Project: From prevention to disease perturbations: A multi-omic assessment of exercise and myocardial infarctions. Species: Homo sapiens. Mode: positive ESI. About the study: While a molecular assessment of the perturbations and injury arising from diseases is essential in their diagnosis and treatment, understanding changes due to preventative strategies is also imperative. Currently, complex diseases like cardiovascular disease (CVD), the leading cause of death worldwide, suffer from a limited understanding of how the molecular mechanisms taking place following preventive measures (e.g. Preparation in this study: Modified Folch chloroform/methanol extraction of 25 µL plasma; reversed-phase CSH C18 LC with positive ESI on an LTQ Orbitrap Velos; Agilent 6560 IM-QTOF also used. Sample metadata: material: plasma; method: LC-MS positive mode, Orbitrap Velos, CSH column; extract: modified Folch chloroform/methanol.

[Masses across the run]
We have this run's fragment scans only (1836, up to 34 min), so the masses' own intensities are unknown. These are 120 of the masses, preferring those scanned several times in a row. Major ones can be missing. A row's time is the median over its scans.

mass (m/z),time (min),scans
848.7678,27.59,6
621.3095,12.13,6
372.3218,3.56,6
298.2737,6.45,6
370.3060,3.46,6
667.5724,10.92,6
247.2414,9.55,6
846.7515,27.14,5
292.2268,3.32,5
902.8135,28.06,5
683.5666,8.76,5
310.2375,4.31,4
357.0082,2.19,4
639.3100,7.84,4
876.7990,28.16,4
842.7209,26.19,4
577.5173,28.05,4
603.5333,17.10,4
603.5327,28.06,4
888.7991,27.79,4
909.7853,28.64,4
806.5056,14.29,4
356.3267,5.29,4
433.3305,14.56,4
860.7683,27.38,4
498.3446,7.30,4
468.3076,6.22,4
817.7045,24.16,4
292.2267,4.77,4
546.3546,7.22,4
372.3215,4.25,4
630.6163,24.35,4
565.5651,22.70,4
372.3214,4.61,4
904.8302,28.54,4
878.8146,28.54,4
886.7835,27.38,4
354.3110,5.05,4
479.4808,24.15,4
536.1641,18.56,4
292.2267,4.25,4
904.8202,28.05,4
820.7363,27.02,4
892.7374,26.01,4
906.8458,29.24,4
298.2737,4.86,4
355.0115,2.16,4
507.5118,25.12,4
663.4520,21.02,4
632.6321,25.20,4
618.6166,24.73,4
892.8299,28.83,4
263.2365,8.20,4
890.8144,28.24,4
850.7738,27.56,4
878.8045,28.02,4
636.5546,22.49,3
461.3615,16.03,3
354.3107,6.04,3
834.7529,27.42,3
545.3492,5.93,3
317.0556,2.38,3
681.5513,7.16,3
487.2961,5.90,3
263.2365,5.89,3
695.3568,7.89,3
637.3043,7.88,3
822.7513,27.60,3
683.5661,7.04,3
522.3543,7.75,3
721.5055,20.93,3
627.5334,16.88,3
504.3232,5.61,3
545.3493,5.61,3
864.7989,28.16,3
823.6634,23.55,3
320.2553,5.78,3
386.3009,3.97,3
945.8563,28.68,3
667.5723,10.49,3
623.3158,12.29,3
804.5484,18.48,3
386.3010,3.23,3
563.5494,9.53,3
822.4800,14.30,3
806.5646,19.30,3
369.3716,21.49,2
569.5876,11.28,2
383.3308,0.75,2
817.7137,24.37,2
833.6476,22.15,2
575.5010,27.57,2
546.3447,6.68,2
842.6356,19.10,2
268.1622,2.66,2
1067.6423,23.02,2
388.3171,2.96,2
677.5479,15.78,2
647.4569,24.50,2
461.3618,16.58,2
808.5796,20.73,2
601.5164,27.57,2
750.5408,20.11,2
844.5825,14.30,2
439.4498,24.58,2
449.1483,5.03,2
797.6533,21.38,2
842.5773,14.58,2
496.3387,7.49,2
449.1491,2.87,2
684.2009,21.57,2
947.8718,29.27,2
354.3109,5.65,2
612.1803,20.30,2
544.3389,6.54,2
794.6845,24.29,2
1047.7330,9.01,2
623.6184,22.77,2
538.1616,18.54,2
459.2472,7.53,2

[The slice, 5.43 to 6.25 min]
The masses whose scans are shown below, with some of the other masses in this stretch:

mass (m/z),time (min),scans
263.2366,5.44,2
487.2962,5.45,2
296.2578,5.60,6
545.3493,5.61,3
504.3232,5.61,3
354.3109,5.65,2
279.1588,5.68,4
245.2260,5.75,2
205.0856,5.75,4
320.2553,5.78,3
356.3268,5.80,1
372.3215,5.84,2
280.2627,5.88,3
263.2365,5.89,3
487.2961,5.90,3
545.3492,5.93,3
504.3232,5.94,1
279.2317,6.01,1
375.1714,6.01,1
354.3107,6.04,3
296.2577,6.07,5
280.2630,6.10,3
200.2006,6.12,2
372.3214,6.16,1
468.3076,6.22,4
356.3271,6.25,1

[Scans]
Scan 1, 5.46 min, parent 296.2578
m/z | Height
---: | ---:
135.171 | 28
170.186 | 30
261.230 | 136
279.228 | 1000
Tentative composition C18H34NO2+.

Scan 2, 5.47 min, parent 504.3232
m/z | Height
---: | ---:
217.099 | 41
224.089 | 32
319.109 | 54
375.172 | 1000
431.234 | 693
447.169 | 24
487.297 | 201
Tentative composition C29H47NO4P+.
Candidates for C29H43O4P [M+NH4]+, with the chance of each:
  CC(C)(C)c1cc2c(c(C(C)(C)C)c1)OP(=O)(O)Oc1c(cc(C(C)(C)C)cc1C(C)(C)C)C2, p=0.47
  not listed, p=0.53
Peak assignments:
  487.297: C29H44O4P+ loss of NH3
  431.234: C25H36O4P+ loss of C4H11N
  375.172: C21H28O4P+ loss of C8H19N
  319.109: C17H20O4P+ loss of C12H27N
  217.099: C10H18O3P+

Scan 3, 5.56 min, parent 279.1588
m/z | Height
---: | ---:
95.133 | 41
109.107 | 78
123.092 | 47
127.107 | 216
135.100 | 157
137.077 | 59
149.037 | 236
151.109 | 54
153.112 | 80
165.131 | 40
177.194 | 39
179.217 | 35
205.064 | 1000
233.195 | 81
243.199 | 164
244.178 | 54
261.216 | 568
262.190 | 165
The ion is C16H23O4+. This scan alone may not settle the call. Some main peaks are unassigned, so the spectrum may be mixed.

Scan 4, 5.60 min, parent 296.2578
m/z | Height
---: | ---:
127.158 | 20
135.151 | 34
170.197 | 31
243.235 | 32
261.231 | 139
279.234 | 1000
Tentative composition C18H34NO2+.

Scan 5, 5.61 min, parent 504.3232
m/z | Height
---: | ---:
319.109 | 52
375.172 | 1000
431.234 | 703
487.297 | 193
Tentative composition C29H47NO4P+.
Candidates for C29H43O4P [M+NH4]+, with the chance of each:
  CC(C)(C)c1cc2c(c(C(C)(C)C)c1)OP(=O)(O)Oc1c(cc(C(C)(C)C)cc1C(C)(C)C)C2, p=0.47
  not listed, p=0.53
Peak assignments:
  487.297: C29H44O4P+ loss of NH3
  431.234: C25H36O4P+ loss of C4H11N
  375.172: C21H28O4P+ loss of C8H19N
  319.109: C17H20O4P+ loss of C12H27N

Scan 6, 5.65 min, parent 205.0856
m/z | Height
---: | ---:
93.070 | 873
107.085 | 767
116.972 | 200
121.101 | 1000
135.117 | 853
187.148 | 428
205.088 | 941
Tentative composition C12H13O3+.
Peak assignments:
  205.088: C12H13O3+ (precursor)
  121.101: C9H13+ loss of C3O3
  107.085: C8H11+ loss of C4H2O3
  93.070: C7H9+ loss of C5H4O3

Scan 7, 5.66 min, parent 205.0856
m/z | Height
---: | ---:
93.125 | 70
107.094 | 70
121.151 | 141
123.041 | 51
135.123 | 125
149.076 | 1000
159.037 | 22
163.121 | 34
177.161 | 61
The ion is C12H13O3+. This scan alone may not settle the call. Some main peaks are unassigned, so the spectrum may be mixed.

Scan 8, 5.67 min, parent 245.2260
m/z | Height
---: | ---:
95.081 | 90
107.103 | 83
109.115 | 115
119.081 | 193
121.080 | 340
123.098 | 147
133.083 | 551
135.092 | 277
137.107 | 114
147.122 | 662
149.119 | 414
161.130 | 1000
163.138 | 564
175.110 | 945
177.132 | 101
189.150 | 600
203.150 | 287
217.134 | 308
The ion is C18H29+. May be an in-source fragment. Some main peaks are unassigned, so the spectrum may be mixed.

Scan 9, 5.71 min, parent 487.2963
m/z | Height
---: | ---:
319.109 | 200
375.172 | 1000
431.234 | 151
Tentatively CC(C)(C)c1cc2c(c(C(C)(C)C)c1)OP(=O)(O)Oc1c(cc(C(C)(C)C)cc1C(C)(C)C)C2 (C29H43O4P, [M+H]+).
Candidates for C29H43O4P [M+H]+, with the chance of each:
  CC(C)(C)c1cc2c(c(C(C)(C)C)c1)OP(=O)(O)Oc1c(cc(C(C)(C)C)cc1C(C)(C)C)C2, p=0.54
  CC(C)(C)c1ccc2c(C(C)(C)C)c1Cc1c(C(C)(C)C)ccc(c1C(C)(C)C)OP(=O)(O)O2, p=0.04
  COP1(=O)Oc2c(cc(C(C)(C)C)cc2C(C)(C)C)-c2cc(C(C)(C)C)cc(C(C)(C)C)c2O1, p=0.04
  CC(C)(C)c1cc2c(c(C(C)(C)C)c1)Cc1c(cc(C(C)(C)C)cc1C(C)(C)C)OP(=O)(O)O2, p=0.04
  not listed, p=0.34
Peak assignments:
  431.234: C25H36O4P+ loss of C4H8
  375.172: C21H28O4P+ loss of C8H16
  319.109: C17H20O4P+ loss of C12H24

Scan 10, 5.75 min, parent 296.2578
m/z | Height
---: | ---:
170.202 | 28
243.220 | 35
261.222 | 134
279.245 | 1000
Tentative composition C18H34NO2+. Some main peaks are unassigned, so the spectrum may be mixed.

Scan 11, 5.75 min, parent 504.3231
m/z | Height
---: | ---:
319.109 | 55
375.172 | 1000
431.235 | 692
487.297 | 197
Tentative composition C29H47NO4P+.
Candidates for C29H43O4P [M+NH4]+, with the chance of each:
  CC(C)(C)c1cc2c(c(C(C)(C)C)c1)OP(=O)(O)Oc1c(cc(C(C)(C)C)cc1C(C)(C)C)C2, p=0.47
  not listed, p=0.53
Peak assignments:
  487.297: C29H44O4P+ loss of NH3
  431.235: C25H36O4P+ loss of C4H11N
  375.172: C21H28O4P+ loss of C8H19N
  319.109: C17H20O4P+ loss of C12H27N

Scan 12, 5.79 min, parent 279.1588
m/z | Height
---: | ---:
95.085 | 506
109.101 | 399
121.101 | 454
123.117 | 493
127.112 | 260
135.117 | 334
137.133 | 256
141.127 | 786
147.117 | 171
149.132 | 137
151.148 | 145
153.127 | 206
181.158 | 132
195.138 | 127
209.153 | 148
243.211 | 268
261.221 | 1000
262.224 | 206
Ion C16H23O4+, likely [M+H]+ of C16H22O4; structure open.
Candidates for C16H22O4 [M+H]+, with the chance of each:
  Dibutyl phthalate, CCCCOC(=O)c1ccccc1C(=O)OCCCC, p=0.11
  Diisobutyl phthalate, CC(C)COC(=O)c1ccccc1C(=O)OCC(C)C, p=0.04
  not listed, p=0.85
Peak assignments:
  209.153: C13H21O2+ loss of C3H2O2
  195.138: C12H19O2+ loss of C4H4O2
  181.158: C12H21O+ loss of C4H2O3
  153.127: C10H17O+ loss of C6H6O3
  151.148: C11H19+ loss of C5H4O4
  149.132: C11H17+ loss of C5H6O4
  147.117: C11H15+ loss of C5H8O4
  141.127: C9H17O+ loss of C7H6O3
  137.133: C10H17+ loss of C6H6O4
  135.117: C10H15+ loss of C6H8O4
  127.112: C8H15O+ loss of C8H8O3
  123.117: C9H15+ loss of C7H8O4
  121.101: C9H13+ loss of C7H10O4
  109.101: C8H13+ loss of C8H10O4
  95.085: C7H11+ loss of C9H12O4

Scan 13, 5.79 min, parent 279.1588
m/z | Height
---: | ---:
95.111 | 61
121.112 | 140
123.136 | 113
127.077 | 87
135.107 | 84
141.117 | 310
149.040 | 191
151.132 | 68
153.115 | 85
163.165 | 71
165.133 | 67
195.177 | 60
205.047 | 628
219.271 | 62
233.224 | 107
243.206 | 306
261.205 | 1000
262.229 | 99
The ion is C16H23O4+. This scan alone may not settle the call. Some main peaks are unassigned, so the spectrum may be mixed.

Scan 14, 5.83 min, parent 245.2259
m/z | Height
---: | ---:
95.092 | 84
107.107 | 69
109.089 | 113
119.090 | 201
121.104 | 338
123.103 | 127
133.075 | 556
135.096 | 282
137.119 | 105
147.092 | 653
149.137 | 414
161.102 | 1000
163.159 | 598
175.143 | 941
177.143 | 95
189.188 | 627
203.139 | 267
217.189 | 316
The ion is C18H29+. May be an in-source fragment. Some main peaks are unassigned, so the spectrum may be mixed.

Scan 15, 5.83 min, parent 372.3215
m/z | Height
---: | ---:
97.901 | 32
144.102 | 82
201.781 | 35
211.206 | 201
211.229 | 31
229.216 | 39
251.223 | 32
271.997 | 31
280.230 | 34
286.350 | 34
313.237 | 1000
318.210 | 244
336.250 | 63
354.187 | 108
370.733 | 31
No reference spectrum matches. Ranked ion formulas (unconfirmed): C20H42N3O3+, score 0.30. By mass alone: 144.102 C7H14NO2+.

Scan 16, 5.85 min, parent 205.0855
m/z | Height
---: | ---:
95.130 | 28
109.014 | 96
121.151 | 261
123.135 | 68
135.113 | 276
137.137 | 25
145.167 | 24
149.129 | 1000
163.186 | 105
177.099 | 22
The ion is C12H13O3+. This scan alone may not settle the call. Some main peaks are unassigned, so the spectrum may be mixed.

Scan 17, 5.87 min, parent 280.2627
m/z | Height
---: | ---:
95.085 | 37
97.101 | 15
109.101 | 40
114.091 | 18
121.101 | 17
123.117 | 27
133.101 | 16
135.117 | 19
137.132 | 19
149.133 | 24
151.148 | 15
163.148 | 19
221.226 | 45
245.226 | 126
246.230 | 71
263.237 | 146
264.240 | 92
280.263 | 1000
A weak lead: FA 18:2 amide, C18H33NO, [M+H]+.
Peak assignments:
  280.263: C18H34NO+ (precursor)
  263.237: C18H31O+ loss of NH3
  245.226: C18H29+ loss of H2O + NH3
  221.226: C16H29+ loss of C2H5NO
  163.148: C12H19+ loss of C6H15NO
  151.148: C11H19+ loss of C7H15NO
  149.133: C11H17+ loss of C7H17NO
  137.132: C10H17+ loss of C8H17NO
  135.117: C10H15+ loss of C8H19NO
  133.101: C10H13+
  123.117: C9H15+ loss of C9H19NO
  121.101: C9H13+ loss of C9H21NO
  114.091: C6H12NO+ loss of C12H22
  109.101: C8H13+ loss of C10H21NO
  97.101: C7H13+ loss of C11H21NO
  95.085: C7H11+ loss of C11H23NO

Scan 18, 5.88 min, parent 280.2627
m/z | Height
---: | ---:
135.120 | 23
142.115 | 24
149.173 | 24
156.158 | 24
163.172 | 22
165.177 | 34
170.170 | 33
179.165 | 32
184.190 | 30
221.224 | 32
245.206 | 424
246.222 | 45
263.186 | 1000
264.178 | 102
The ion is C18H34NO+. This scan alone may not settle the call. Some main peaks are unassigned, so the spectrum may be mixed.

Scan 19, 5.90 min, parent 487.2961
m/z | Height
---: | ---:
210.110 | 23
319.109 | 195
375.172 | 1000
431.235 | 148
Tentatively CC(C)(C)c1cc2c(c(C(C)(C)C)c1)OP(=O)(O)Oc1c(cc(C(C)(C)C)cc1C(C)(C)C)C2 (C29H43O4P, [M+H]+).
Candidates for C29H43O4P [M+H]+, with the chance of each:
  CC(C)(C)c1cc2c(c(C(C)(C)C)c1)OP(=O)(O)Oc1c(cc(C(C)(C)C)cc1C(C)(C)C)C2, p=0.53
  CC(C)(C)c1ccc2c(C(C)(C)C)c1Cc1c(C(C)(C)C)ccc(c1C(C)(C)C)OP(=O)(O)O2, p=0.04
  COP1(=O)Oc2c(cc(C(C)(C)C)cc2C(C)(C)C)-c2cc(C(C)(C)C)cc(C(C)(C)C)c2O1, p=0.04
  CC(C)(C)c1cc2c(c(C(C)(C)C)c1)Cc1c(cc(C(C)(C)C)cc1C(C)(C)C)OP(=O)(O)O2, p=0.04
  not listed, p=0.35
Peak assignments:
  431.235: C25H36O4P+ loss of C4H8
  375.172: C21H28O4P+ loss of C8H16
  319.109: C17H20O4P+ loss of C12H24

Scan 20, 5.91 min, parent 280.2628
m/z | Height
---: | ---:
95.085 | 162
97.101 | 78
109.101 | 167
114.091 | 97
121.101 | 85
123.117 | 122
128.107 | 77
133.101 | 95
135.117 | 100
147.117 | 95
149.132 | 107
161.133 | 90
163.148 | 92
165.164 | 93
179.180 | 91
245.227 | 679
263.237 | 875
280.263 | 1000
A weak lead: FA 18:2 amide, C18H33NO, [M+H]+.
Peak assignments:
  280.263: C18H34NO+ (precursor)
  263.237: C18H31O+ loss of NH3
  245.227: C18H29+ loss of H2O + NH3
  179.180: C13H23+ loss of C5H11NO
  165.164: C12H21+ loss of C6H13NO
  163.148: C12H19+ loss of C6H15NO
  149.132: C11H17+ loss of C7H17NO
  147.117: C11H15+
  135.117: C10H15+ loss of C8H19NO
  133.101: C10H13+
  128.107: C7H14NO+ loss of C11H20
  123.117: C9H15+ loss of C9H19NO
  121.101: C9H13+ loss of C9H21NO
  114.091: C6H12NO+ loss of C12H22
  109.101: C8H13+ loss of C10H21NO
  97.101: C7H13+ loss of C11H21NO
  95.085: C7H11+ loss of C11H23NO

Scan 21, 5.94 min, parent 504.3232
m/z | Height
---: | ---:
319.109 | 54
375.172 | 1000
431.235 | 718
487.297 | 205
This mass peaks at the same time as that of scan 9, and together they fit one molecule, C29H43O4P, as [M+H]+ there and [M+NH4]+ here. That would make the ion C29H47NO4P+.
Candidates for C29H43O4P [M+NH4]+, with the chance of each:
  CC(C)(C)c1cc2c(c(C(C)(C)C)c1)OP(=O)(O)Oc1c(cc(C(C)(C)C)cc1C(C)(C)C)C2, p=0.47
  not listed, p=0.53
Peak assignments:
  487.297: C29H44O4P+ loss of NH3
  431.235: C25H36O4P+ loss of C4H11N
  375.172: C21H28O4P+ loss of C8H19N
  319.109: C17H20O4P+ loss of C12H27N

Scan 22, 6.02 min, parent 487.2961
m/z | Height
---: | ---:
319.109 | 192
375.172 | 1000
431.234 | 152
Tentatively CC(C)(C)c1cc2c(c(C(C)(C)C)c1)OP(=O)(O)Oc1c(cc(C(C)(C)C)cc1C(C)(C)C)C2 (C29H43O4P, [M+H]+). Class: Organic phosphoric acids and derivatives.
Candidates for C29H43O4P [M+H]+, with the chance of each:
  CC(C)(C)c1cc2c(c(C(C)(C)C)c1)OP(=O)(O)Oc1c(cc(C(C)(C)C)cc1C(C)(C)C)C2, p=0.54
  CC(C)(C)c1ccc2c(C(C)(C)C)c1Cc1c(C(C)(C)C)ccc(c1C(C)(C)C)OP(=O)(O)O2, p=0.04
  COP1(=O)Oc2c(cc(C(C)(C)C)cc2C(C)(C)C)-c2cc(C(C)(C)C)cc(C(C)(C)C)c2O1, p=0.04
  CC(C)(C)c1cc2c(c(C(C)(C)C)c1)Cc1c(cc(C(C)(C)C)cc1C(C)(C)C)OP(=O)(O)O2, p=0.04
  not listed, p=0.34
Peak assignments:
  431.234: C25H36O4P+ loss of C4H8
  375.172: C21H28O4P+ loss of C8H16
  319.109: C17H20O4P+ loss of C12H24

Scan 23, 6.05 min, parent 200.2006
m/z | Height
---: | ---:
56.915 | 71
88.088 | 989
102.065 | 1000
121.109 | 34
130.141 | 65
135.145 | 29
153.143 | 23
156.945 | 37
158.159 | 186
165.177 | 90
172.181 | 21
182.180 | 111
Tentative composition C12H26NO+. Some main peaks are unassigned, so the spectrum may be mixed.

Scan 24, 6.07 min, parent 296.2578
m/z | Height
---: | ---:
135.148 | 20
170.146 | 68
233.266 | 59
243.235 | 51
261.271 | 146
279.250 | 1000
Tentative composition C18H34NO2+. Some main peaks are unassigned, so the spectrum may be mixed.

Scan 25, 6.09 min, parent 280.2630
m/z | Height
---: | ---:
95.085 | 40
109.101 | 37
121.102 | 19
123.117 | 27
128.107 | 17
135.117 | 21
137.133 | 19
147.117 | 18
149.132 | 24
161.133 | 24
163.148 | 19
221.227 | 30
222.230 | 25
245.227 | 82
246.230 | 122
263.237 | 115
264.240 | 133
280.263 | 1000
Tentative composition C18H34NO+.
Peak assignments:
  280.263: C18H34NO+ (precursor)
  263.237: C18H31O+ loss of NH3
  245.227: C18H29+ loss of H2O + NH3
  221.227: C16H29+ loss of C2H5NO
  163.148: C12H19+ loss of C6H15NO
  149.132: C11H17+ loss of C7H17NO
  147.117: C11H15+
  137.133: C10H17+ loss of C8H17NO
  135.117: C10H15+ loss of C8H19NO
  128.107: C7H14NO+ loss of C11H20
  123.117: C9H15+ loss of C9H19NO
  121.102: C9H13+ loss of C9H21NO
  109.101: C8H13+ loss of C10H21NO
  95.085: C7H11+ loss of C11H23NO

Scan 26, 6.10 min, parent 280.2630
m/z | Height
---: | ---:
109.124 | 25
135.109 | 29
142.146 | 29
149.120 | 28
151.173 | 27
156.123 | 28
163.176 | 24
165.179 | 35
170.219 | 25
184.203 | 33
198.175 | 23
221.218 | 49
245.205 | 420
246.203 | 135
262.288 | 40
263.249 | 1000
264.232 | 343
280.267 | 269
The ion is C18H34NO+. This scan alone may not settle the call. Some main peaks are unassigned, so the spectrum may be mixed.

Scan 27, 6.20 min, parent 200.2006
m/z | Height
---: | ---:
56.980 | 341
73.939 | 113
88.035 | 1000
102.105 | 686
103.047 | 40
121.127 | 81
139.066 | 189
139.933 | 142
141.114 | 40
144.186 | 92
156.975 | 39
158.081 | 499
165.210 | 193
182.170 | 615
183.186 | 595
Tentative composition C12H26NO+. Some main peaks are unassigned, so the spectrum may be mixed.

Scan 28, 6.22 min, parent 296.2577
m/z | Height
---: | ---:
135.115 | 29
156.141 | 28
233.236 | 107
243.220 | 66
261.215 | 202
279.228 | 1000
Tentative composition C18H34NO2+.

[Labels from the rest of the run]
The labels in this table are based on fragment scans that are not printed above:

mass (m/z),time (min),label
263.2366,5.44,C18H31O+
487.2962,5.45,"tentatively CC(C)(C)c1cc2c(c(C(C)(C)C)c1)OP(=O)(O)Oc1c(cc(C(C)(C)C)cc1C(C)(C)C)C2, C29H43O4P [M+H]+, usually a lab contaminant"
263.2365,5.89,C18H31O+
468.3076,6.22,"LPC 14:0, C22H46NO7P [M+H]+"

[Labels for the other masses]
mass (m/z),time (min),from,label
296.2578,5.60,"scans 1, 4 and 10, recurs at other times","tentatively C18H34NO2+ (perhaps background, or a peak's tail)"
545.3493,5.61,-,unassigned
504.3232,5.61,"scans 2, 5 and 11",tentatively C29H47NO4P+
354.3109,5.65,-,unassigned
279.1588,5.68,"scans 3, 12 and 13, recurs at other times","probably C16H22O4 [M+H]+ (perhaps background, or a peak's tail)"
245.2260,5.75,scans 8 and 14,probably C18H29+ (the spectrum may be mixed)
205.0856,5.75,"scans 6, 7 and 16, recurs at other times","tentatively C12H13O3+ (perhaps background, or a peak's tail)"
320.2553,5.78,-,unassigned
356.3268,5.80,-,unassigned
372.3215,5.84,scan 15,unassigned
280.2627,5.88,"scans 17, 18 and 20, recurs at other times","tentatively FA 18:2 amide, C18H33NO [M+H]+ (perhaps background, or a peak's tail)"
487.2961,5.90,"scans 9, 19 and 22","tentatively CC(C)(C)c1cc2c(c(C(C)(C)C)c1)OP(=O)(O)Oc1c(cc(C(C)(C)C)cc1C(C)(C)C)C2, C29H43O4P [M+H]+, usually a lab contaminant"
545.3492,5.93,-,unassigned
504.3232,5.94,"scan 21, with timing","probably [M+NH4]+ of the molecule that gives 487.2961 (C29H43O4P), usually a lab contaminant"
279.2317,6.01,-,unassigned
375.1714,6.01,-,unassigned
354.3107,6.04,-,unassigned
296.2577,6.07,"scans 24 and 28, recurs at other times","tentatively C18H34NO2+ (the spectrum may be mixed) (perhaps background, or a peak's tail)"
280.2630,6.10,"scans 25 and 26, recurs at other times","tentatively C18H34NO+ (perhaps background, or a peak's tail)"
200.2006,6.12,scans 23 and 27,tentatively C12H26NO+ (the spectrum may be mixed)
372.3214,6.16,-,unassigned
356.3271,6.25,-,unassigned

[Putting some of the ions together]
- At 5.90 min, 2 masses probably come from one molecule, tentatively CC(C)(C)c1cc2c(c(C(C)(C)C)c1)OP(=O)(O)Oc1c(cc(C(C)(C)C)cc1C(C)(C)C)C2 (C29H43O4P), usually a lab contaminant: 487.2961 [M+H]+ and 504.3232 [M+NH4]+.